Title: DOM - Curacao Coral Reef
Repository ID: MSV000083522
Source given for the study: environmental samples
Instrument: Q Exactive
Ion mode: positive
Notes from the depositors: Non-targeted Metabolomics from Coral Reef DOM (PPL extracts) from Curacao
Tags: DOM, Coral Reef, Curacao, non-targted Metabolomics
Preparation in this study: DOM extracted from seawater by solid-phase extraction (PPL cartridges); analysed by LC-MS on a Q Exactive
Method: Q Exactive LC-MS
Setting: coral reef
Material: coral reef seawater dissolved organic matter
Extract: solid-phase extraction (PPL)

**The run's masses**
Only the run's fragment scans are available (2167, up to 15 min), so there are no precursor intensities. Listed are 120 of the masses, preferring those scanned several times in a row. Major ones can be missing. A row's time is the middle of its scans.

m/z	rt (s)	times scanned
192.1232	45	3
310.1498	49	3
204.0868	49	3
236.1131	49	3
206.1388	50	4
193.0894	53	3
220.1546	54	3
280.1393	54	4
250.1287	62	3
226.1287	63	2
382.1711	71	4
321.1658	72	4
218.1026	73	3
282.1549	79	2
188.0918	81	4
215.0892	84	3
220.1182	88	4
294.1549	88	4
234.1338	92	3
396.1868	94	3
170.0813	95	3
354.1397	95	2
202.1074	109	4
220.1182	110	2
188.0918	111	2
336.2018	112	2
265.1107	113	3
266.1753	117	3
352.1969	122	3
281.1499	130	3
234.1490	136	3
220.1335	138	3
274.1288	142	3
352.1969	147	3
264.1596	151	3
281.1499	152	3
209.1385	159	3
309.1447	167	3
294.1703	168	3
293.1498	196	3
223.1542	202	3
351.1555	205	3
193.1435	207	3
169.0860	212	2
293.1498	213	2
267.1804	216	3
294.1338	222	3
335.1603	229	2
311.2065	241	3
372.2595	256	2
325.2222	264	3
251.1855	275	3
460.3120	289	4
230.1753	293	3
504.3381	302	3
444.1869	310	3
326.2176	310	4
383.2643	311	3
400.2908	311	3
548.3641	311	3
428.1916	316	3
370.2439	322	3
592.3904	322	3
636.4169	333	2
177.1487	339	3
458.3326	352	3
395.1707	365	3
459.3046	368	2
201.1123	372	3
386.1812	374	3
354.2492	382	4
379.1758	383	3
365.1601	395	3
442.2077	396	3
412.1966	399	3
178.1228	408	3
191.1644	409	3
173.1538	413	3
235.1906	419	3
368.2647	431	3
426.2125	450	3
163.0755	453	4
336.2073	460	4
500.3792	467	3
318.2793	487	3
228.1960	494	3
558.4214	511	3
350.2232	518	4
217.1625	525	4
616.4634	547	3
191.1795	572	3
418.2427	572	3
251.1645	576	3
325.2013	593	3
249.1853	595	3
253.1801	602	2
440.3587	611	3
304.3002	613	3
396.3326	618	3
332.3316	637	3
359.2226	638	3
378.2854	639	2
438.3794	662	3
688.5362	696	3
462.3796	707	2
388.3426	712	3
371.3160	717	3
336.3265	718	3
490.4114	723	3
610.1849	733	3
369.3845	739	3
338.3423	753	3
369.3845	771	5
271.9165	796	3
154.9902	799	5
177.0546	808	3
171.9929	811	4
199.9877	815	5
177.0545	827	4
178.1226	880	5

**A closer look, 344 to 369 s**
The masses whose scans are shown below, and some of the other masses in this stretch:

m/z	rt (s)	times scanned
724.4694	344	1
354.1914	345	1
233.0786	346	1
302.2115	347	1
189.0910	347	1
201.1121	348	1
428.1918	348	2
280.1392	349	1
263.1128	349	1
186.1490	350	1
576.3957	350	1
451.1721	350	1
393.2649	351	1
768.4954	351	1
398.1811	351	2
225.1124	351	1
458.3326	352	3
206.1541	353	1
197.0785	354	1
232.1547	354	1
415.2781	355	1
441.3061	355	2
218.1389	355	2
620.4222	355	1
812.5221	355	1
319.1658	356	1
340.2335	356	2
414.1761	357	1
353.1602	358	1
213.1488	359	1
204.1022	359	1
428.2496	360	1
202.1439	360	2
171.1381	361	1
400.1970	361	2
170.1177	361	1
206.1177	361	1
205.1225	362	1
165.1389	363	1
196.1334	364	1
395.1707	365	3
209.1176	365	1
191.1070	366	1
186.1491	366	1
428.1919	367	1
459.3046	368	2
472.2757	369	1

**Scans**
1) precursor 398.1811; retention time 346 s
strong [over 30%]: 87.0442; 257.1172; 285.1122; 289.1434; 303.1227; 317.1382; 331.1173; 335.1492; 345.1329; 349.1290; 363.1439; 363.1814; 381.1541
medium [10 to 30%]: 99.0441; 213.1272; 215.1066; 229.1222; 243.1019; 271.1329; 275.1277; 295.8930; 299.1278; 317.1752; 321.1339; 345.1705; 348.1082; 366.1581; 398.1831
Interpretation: Likely formula C19H24O8 ([M+NH4]+, ion C19H28NO8+). Estimated probability 0.97.
Peak assignments:
87.0442: C4H7O2+
99.0441: C5H7O2+
213.1272: C15H17O+
215.1066: C14H15O2+
229.1222: C15H17O2+
257.1172: C16H17O3+
271.1329: C17H19O3+
275.1277: C16H19O4+
285.1122: C17H17O4+
289.1434: C17H21O4+
299.1278: C18H19O4+
303.1227: C17H19O5+
317.1382: C18H21O5+
321.1339: C17H21O6+
331.1173: C18H19O6+
335.1492: C18H23O6+
345.1329: C19H21O6+
349.1290: C18H21O7+
363.1439: C19H23O7+
381.1541: C19H25O8+
398.1831: C19H28NO8+ (precursor)

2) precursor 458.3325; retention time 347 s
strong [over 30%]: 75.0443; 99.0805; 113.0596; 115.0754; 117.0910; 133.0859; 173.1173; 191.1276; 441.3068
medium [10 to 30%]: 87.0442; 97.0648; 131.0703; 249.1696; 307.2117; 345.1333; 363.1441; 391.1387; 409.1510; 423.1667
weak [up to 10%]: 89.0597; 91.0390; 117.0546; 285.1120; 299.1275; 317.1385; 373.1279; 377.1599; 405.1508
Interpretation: Likely formula C21H44O9 ([M+NH4]+, ion C21H48NO9+). Estimated probability 0.99.
Peak assignments:
75.0443: C3H7O2+
87.0442: C4H7O2+
89.0597: C4H9O2+
91.0390: C3H7O3+
97.0648: C6H9O+
99.0805: C6H11O+
113.0596: C6H9O2+
115.0754: C6H11O2+
117.0546: C5H9O3+
117.0910: C6H13O2+
131.0703: C6H11O3+
133.0859: C6H13O3+
173.1173: C9H17O3+
191.1276: C9H19O4+
249.1696: C12H25O5+
441.3068: C21H45O9+

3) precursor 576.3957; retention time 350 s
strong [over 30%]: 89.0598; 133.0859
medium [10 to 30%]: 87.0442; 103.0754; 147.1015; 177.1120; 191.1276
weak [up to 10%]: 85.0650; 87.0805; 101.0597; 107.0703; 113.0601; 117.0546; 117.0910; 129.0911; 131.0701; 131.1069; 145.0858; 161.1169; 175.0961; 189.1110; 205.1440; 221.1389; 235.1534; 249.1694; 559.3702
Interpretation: Likely formula C26H54O12 ([M+NH4]+, ion C26H58NO12+). Estimated probability 0.96. Likely class: Organooxygen compounds.
Possible structures for C26H54O12 [M+NH4]+ (probability):
COCCOCCOCCOCCOCCOCCOCCOCCOCCOCCOCCOC(C)C: 0.21
CCCOCCOCCOCCOCCOCCOCCOCCOCCOCCOCCOCCOC: 0.09
CCCOCCOCCOCCOCC(COCCOCCOCCOC)OCCOCCOCCOC: 0.04
other: 0.66
Peak assignments:
87.0442: C4H7O2+
89.0598: C4H9O2+
101.0597: C5H9O2+
103.0754: C5H11O2+
117.0546: C5H9O3+
131.0701: C6H11O3+
133.0859: C6H13O3+
147.1015: C7H15O3+
177.1120: C8H17O4+
191.1276: C9H19O4+

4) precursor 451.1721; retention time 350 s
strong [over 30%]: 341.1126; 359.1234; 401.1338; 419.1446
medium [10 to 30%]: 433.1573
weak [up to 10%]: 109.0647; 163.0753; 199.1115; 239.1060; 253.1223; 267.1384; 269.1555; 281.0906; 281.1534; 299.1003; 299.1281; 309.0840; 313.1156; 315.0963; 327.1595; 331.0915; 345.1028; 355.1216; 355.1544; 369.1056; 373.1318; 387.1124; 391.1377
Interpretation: Precursor loses CH4O to 419.1446. Formula candidates: C21H27N2O9+, score 0.18.

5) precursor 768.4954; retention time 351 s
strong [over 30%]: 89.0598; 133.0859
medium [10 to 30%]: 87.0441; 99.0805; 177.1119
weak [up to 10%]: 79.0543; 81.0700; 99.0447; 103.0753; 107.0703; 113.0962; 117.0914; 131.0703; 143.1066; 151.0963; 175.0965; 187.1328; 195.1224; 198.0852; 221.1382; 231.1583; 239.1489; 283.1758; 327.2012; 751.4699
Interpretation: Likely formula C34H70O17 ([M+NH4]+, ion C34H74NO17+). Estimated probability 0.92. Likely class: Organooxygen compounds.
Possible structures for C34H70O17 [M+NH4]+ (probability):
CCC(CO)(COCCOCCOCCOCCOCCOCCOCCO)COCCOCCOCCOCCOCCOCCOCCO (in silico): 0.07
CCC(COCCOCCOCCOCCO)(COCCOCCOCCOCCOCCO)COCCOCCOCCOCCOCCO (in silico): 0.04
other: 0.89
Peak assignments:
81.0700: C6H9+
87.0441: C4H7O2+
89.0598: C4H9O2+
99.0805: C6H11O+
131.0703: C6H11O3+
133.0859: C6H13O3+
143.1066: C8H15O2+
177.1119: C8H17O4+
187.1328: C10H19O3+

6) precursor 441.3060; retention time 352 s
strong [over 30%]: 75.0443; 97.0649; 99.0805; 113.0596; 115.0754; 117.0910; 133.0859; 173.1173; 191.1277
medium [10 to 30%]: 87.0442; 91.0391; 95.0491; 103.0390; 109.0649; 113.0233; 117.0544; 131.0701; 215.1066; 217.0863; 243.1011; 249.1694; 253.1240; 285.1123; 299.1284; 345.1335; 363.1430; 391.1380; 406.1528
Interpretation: Appears at about the same time as scan 2, and together they fit one molecule, C21H44O9, as [M+NH4]+ there and [M+H]+ here. That would make the ion C21H45O9+.
Peak assignments:
75.0443: C3H7O2+
87.0442: C4H7O2+
91.0391: C3H7O3+
95.0491: C6H7O+
97.0649: C6H9O+
99.0805: C6H11O+
103.0390: C4H7O3+
109.0649: C7H9O+
113.0233: C5H5O3+
113.0596: C6H9O2+
115.0754: C6H11O2+
117.0544: C5H9O3+
117.0910: C6H13O2+
131.0701: C6H11O3+
133.0859: C6H13O3+
173.1173: C9H17O3+
191.1277: C9H19O4+
215.1066: C14H15O2+
249.1694: C12H25O5+

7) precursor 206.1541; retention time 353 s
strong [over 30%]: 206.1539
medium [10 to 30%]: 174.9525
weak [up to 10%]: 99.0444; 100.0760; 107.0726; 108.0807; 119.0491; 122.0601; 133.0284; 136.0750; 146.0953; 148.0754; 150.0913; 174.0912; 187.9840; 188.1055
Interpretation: Ion formula probably C13H20NO+. This ion alone may not settle the call.

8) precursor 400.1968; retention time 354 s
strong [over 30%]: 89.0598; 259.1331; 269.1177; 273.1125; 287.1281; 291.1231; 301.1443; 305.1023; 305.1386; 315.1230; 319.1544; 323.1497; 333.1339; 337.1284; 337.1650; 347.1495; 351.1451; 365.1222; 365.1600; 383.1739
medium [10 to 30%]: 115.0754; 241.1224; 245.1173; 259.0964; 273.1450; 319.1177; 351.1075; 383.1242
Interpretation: Likely formula C19H26O8 ([M+NH4]+, ion C19H30NO8+). Estimated probability 0.97.
Peak assignments:
89.0598: C4H9O2+
115.0754: C6H11O2+
241.1224: C16H17O2+
259.1331: C16H19O3+
269.1177: C17H17O3+
273.1125: C16H17O4+
287.1281: C17H19O4+
291.1231: C16H19O5+
301.1443: C18H21O4+
305.1023: C16H17O6+
305.1386: C17H21O5+
315.1230: C18H19O5+
319.1177: C17H19O6+
319.1544: C18H23O5+
323.1497: C17H23O6+
333.1339: C18H21O6+
337.1284: C17H21O7+
337.1650: C18H25O6+
347.1495: C19H23O6+
365.1600: C19H25O7+

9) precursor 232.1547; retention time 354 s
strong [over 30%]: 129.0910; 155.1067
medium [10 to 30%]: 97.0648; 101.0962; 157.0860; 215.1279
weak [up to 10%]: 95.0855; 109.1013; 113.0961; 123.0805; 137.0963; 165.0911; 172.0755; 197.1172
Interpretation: Ion formula C11H22NO4+; adduct and structure open. Estimated probability 1.00.
Peak assignments:
95.0855: C7H11+
97.0648: C6H9O+
101.0962: C6H13O+
113.0961: C7H13O+
129.0910: C7H13O2+
155.1067: C9H15O2+
157.0860: C8H13O3+
197.1172: C11H17O3+
215.1279: C11H19O4+

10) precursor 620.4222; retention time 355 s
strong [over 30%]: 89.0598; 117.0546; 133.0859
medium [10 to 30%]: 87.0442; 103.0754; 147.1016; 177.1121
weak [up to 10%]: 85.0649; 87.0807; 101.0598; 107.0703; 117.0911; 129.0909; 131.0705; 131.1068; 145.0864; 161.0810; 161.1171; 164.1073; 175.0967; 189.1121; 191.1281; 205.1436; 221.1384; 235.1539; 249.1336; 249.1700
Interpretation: Likely formula C28H58O13 ([M+NH4]+, ion C28H62NO13+). Estimated probability 0.99. Likely class: Organooxygen compounds.
Peak assignments:
87.0442: C4H7O2+
89.0598: C4H9O2+
101.0598: C5H9O2+
103.0754: C5H11O2+
117.0546: C5H9O3+
131.0705: C6H11O3+
133.0859: C6H13O3+
147.1016: C7H15O3+
161.0810: C7H13O4+
177.1121: C8H17O4+
191.1281: C9H19O4+

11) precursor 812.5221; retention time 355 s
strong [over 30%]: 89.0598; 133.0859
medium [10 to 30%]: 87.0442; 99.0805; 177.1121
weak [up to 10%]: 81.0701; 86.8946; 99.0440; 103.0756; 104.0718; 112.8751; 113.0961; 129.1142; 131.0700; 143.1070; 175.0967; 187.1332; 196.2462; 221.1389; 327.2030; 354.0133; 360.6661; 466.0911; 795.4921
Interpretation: Likely formula C36H74O18 ([M+NH4]+, ion C36H78NO18+). Estimated probability 0.91. Likely class: Organooxygen compounds.
Peak assignments:
87.0442: C4H7O2+
89.0598: C4H9O2+
99.0805: C6H11O+
131.0700: C6H11O3+
133.0859: C6H13O3+
177.1121: C8H17O4+

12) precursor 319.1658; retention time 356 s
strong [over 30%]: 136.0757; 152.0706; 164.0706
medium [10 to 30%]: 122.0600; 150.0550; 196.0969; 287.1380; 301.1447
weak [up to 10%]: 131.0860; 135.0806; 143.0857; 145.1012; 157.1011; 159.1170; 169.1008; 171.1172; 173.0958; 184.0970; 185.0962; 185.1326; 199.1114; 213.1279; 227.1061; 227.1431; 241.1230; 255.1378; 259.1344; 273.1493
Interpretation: Likely formula C17H22N2O4 ([M+H]+, ion C17H23N2O4+). Estimated probability 0.88.
Peak assignments:
122.0600: C7H8NO+
131.0860: C10H11+
135.0806: C9H11O+
136.0757: C8H10NO+
143.0857: C11H11+
145.1012: C11H13+
150.0550: C8H8NO2+
152.0706: C8H10NO2+
157.1011: C12H13+
159.1170: C12H15+
164.0706: C9H10NO2+
169.1008: C13H13+
171.1172: C13H15+
173.0958: C12H13O+
184.0970: C9H14NO3+
185.0962: C13H13O+
185.1326: C14H17+
196.0969: C10H14NO3+
199.1114: C14H15O+
213.1279: C15H17O+
227.1061: C15H15O2+
227.1431: C16H19O+
241.1230: C16H17O2+

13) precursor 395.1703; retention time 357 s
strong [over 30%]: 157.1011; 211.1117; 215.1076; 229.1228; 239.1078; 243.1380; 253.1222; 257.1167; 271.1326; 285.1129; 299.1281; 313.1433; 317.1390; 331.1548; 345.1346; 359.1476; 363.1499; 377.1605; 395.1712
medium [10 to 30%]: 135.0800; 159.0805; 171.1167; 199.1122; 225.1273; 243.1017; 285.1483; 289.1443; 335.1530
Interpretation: Likely formula C20H26O8 ([M+H]+, ion C20H27O8+). Estimated probability 0.97.
Peak assignments:
135.0800: C9H11O+
157.1011: C12H13+
159.0805: C11H11O+
171.1167: C13H15+
199.1122: C14H15O+
211.1117: C15H15O+
215.1076: C14H15O2+
225.1273: C16H17O+
229.1228: C15H17O2+
243.1017: C15H15O3+
243.1380: C16H19O2+
253.1222: C17H17O2+
257.1167: C16H17O3+
271.1326: C17H19O3+
285.1129: C17H17O4+
285.1483: C18H21O3+
289.1443: C17H21O4+
299.1281: C18H19O4+
313.1433: C19H21O4+
317.1390: C18H21O5+
331.1548: C19H23O5+
377.1605: C20H25O7+
395.1712: C20H27O8+ (precursor)

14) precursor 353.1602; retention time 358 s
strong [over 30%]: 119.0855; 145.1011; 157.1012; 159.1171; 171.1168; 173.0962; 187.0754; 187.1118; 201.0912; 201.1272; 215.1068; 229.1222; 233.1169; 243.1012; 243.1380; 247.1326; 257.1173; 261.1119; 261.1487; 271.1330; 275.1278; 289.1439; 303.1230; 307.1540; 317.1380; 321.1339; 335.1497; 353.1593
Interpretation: Likely formula C18H24O7 ([M+H]+, ion C18H25O7+). Estimated probability 0.91.
Peak assignments:
119.0855: C9H11+
145.1011: C11H13+
157.1012: C12H13+
159.1171: C12H15+
171.1168: C13H15+
173.0962: C12H13O+
187.0754: C12H11O2+
187.1118: C13H15O+
201.0912: C13H13O2+
201.1272: C14H17O+
215.1068: C14H15O2+
229.1222: C15H17O2+
233.1169: C14H17O3+
243.1012: C15H15O3+
243.1380: C16H19O2+
247.1326: C15H19O3+
257.1173: C16H17O3+
261.1119: C15H17O4+
261.1487: C16H21O3+
271.1330: C17H19O3+
275.1278: C16H19O4+
289.1439: C17H21O4+
303.1230: C17H19O5+
307.1540: C17H23O5+
317.1380: C18H21O5+
321.1339: C17H21O6+
335.1497: C18H23O6+
353.1593: C18H25O7+ (precursor)

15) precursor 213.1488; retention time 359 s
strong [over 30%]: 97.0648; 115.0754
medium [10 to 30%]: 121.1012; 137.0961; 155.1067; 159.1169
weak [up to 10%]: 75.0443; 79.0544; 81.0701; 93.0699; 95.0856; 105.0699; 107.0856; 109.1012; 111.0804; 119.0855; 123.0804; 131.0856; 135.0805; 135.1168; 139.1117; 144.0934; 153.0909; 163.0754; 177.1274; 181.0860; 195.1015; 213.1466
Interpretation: Ion formula C12H21O3+; adduct and structure open. Estimated probability 1.00.
Peak assignments:
93.0699: C7H9+
95.0856: C7H11+
97.0648: C6H9O+
107.0856: C8H11+
109.1012: C8H13+
115.0754: C6H11O2+
119.0855: C9H11+
121.1012: C9H13+
123.0804: C8H11O+
135.0805: C9H11O+
135.1168: C10H15+
137.0961: C9H13O+
139.1117: C9H15O+
155.1067: C9H15O2+
159.1169: C12H15+
177.1274: C12H17O+
213.1466: C12H21O3+ (precursor)

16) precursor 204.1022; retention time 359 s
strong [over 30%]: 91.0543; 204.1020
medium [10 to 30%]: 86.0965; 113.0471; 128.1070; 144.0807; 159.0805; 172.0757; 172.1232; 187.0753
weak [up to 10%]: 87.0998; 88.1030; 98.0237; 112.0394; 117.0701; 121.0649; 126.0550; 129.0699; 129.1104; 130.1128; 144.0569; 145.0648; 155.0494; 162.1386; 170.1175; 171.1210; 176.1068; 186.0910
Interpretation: Ion formula C12H14NO2+; adduct and structure open. Estimated probability 1.00.
Peak assignments:
91.0543: C7H7+
98.0237: C4H4NO2+
112.0394: C5H6NO2+
117.0701: C9H9+
121.0649: C8H9O+
126.0550: C6H8NO2+
129.0699: C10H9+
144.0569: C10H8O+•
144.0807: C10H10N+
145.0648: C10H9O+
155.0494: C11H7O+
159.0805: C11H11O+
172.0757: C11H10NO+
176.1068: C11H14NO+
186.0910: C12H12NO+
187.0753: C12H11O2+
204.1020: C12H14NO2+ (precursor)

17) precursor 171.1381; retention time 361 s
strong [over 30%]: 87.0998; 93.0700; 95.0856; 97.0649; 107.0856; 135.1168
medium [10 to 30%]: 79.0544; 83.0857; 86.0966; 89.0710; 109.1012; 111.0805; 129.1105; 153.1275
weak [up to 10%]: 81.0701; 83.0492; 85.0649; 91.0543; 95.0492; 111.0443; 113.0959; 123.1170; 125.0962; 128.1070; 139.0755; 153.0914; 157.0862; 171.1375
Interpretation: Precursor loses H2O to 153.1275, 2 H2O to 135.1168. Fragments with one fitting formula: 153.1275 C10H17O+, 128.1070 C7H14NO+, 125.0962 C8H13O+, 111.0805 C7H11O+, 109.1012 C8H13+, 97.0649 C6H9O+, 95.0856 C7H11+, 83.0857 C6H11+, 81.0701 C6H9+.

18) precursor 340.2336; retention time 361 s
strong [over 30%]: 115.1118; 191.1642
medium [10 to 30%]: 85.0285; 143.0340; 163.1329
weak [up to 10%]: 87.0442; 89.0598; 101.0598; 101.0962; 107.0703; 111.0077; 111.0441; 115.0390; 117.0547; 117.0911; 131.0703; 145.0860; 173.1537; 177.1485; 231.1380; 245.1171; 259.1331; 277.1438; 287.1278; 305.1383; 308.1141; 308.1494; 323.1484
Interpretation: Ion formula probably C15H34NO7+. This ion alone may not settle the call. Estimated probability 0.82.
Peak assignments:
85.0285: C4H5O2+
87.0442: C4H7O2+
89.0598: C4H9O2+
101.0598: C5H9O2+
101.0962: C6H13O+
107.0703: C4H11O3+
111.0077: C5H3O3+
111.0441: C6H7O2+
115.1118: C7H15O+
117.0911: C6H13O2+
131.0703: C6H11O3+
143.0340: C6H7O4+
163.1329: C8H19O3+
173.1537: C10H21O2+
191.1642: C10H23O3+

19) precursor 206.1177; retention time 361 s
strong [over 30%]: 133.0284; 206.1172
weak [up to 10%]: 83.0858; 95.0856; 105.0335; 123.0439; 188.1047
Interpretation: Ion formula C12H16NO2+; adduct and structure open. Estimated probability 1.00. Likely class: Benzene and substituted derivatives.
Peak assignments:
133.0284: C8H5O2+
206.1172: C12H16NO2+ (precursor)

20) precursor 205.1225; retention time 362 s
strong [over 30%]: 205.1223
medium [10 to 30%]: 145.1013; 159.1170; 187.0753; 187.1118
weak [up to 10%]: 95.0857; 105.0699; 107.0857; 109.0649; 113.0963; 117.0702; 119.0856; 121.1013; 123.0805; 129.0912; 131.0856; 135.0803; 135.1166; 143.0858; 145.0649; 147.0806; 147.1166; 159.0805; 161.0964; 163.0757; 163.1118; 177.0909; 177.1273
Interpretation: Ion formula C13H17O2+; adduct and structure open. Estimated probability 1.00.
Peak assignments:
95.0857: C7H11+
105.0699: C8H9+
107.0857: C8H11+
109.0649: C7H9O+
113.0963: C7H13O+
117.0702: C9H9+
119.0856: C9H11+
121.1013: C9H13+
123.0805: C8H11O+
129.0912: C7H13O2+
131.0856: C10H11+
135.0803: C9H11O+
135.1166: C10H15+
143.0858: C11H11+
145.0649: C10H9O+
145.1013: C11H13+
147.0806: C10H11O+
147.1166: C11H15+
159.0805: C11H11O+
159.1170: C12H15+
161.0964: C11H13O+
163.0757: C10H11O2+
163.1118: C11H15O+
177.0909: C11H13O2+
177.1273: C12H17O+
187.1118: C13H15O+
205.1223: C13H17O2+ (precursor)

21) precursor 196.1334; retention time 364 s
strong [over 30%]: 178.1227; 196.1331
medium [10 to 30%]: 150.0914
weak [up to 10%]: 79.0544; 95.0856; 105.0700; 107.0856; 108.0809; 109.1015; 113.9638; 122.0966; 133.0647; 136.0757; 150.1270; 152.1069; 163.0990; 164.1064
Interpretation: Ion formula C11H18NO2+; adduct and structure open. Estimated probability 1.00.
Peak assignments:
150.0914: C9H12NO+
178.1227: C11H16NO+
196.1331: C11H18NO2+ (precursor)

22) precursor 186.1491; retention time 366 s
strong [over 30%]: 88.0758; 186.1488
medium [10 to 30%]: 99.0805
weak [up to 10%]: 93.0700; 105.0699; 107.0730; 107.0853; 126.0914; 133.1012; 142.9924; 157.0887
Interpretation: Likely formula C10H19NO2 ([M+H]+, ion C10H20NO2+). Estimated probability 0.75.
Possible structures for C10H19NO2 [M+H]+ (probability):
1-morpholin-4-ylhexan-1-one, CCCCCC(=O)N1CCOCC1: 0.25
other: 0.75
Peak assignments:
88.0758: C4H10NO+
93.0700: C7H9+
99.0805: C6H11O+
133.1012: C10H13+
186.1488: C10H20NO2+ (precursor)

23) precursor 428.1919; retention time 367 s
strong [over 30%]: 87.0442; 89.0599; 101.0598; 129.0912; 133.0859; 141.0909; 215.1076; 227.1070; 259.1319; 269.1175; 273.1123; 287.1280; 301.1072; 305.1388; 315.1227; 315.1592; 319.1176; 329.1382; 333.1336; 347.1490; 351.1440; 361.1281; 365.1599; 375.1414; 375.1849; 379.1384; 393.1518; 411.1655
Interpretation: Likely formula C20H26O9 ([M+NH4]+, ion C20H30NO9+). Estimated probability 0.94.
Peak assignments:
87.0442: C4H7O2+
89.0599: C4H9O2+
101.0598: C5H9O2+
129.0912: C7H13O2+
133.0859: C6H13O3+
141.0909: C8H13O2+
215.1076: C14H15O2+
227.1070: C15H15O2+
269.1175: C17H17O3+
287.1280: C17H19O4+
301.1072: C17H17O5+
305.1388: C17H21O5+
315.1227: C18H19O5+
315.1592: C19H23O4+
319.1176: C17H19O6+
329.1382: C19H21O5+
333.1336: C18H21O6+
347.1490: C19H23O6+
351.1440: C18H23O7+
361.1281: C19H21O7+
365.1599: C19H25O7+
379.1384: C19H23O8+
411.1655: C20H27O9+

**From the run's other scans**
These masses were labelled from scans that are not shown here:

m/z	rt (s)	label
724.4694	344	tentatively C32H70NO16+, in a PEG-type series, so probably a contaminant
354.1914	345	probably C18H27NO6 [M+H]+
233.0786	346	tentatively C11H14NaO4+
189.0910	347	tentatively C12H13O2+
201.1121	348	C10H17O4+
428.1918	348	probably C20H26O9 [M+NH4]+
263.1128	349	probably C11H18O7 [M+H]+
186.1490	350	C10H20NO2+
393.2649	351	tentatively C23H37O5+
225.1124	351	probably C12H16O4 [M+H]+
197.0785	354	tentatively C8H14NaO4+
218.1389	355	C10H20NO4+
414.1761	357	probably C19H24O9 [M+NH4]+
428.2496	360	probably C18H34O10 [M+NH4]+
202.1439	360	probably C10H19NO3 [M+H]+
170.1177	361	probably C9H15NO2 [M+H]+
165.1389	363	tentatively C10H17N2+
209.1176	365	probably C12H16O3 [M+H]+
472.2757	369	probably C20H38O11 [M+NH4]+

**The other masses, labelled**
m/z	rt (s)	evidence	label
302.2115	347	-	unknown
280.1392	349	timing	probably [M+NH4]+ of the molecule that gives 263.1128 (C11H18O7)
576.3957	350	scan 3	probably C26H54O12 [M+NH4]+, in a PEG-type series, so probably a contaminant
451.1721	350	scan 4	unknown
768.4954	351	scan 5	probably C34H70O17 [M+NH4]+, in a PEG-type series, so probably a contaminant
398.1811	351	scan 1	probably C19H24O8 [M+NH4]+
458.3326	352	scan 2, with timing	probably [M+NH4]+ of the molecule that gives 441.3061 (C21H44O9)
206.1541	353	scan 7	tentatively C13H20NO+
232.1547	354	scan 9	C11H22NO4+
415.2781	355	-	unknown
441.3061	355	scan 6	probably C21H44O9 [M+H]+
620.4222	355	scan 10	probably C28H58O13 [M+NH4]+, in a PEG-type series, so probably a contaminant
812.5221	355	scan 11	probably C36H74O18 [M+NH4]+, in a PEG-type series, so probably a contaminant
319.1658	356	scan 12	probably C17H22N2O4 [M+H]+
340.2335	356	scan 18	tentatively C15H34NO7+
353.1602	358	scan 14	probably C18H24O7 [M+H]+
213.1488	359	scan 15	C12H21O3+
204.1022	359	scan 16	C12H14NO2+
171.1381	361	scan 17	unknown
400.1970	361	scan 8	probably C19H26O8 [M+NH4]+
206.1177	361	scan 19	C12H16NO2+
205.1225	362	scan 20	C13H17O2+
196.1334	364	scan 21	C11H18NO2+
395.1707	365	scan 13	probably C20H26O8 [M+H]+
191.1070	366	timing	probably [M+H-H2O]+ of the molecule that gives 209.1176 (C12H16O3)
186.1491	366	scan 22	probably C10H19NO2 [M+H]+
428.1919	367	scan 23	probably C20H26O9 [M+NH4]+
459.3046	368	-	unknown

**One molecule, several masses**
- At 349 s, 2 masses probably come from one molecule, C11H18O7: 263.1128 [M+H]+ and 280.1392 [M+NH4]+.
- At 355 s, 2 masses probably come from one molecule, C21H44O9: 441.3061 [M+H]+ and 458.3326 [M+NH4]+.
- At 365 s, 2 masses probably come from one molecule, C12H16O3: 209.1176 [M+H]+ and 191.1070 [M+H-H2O]+.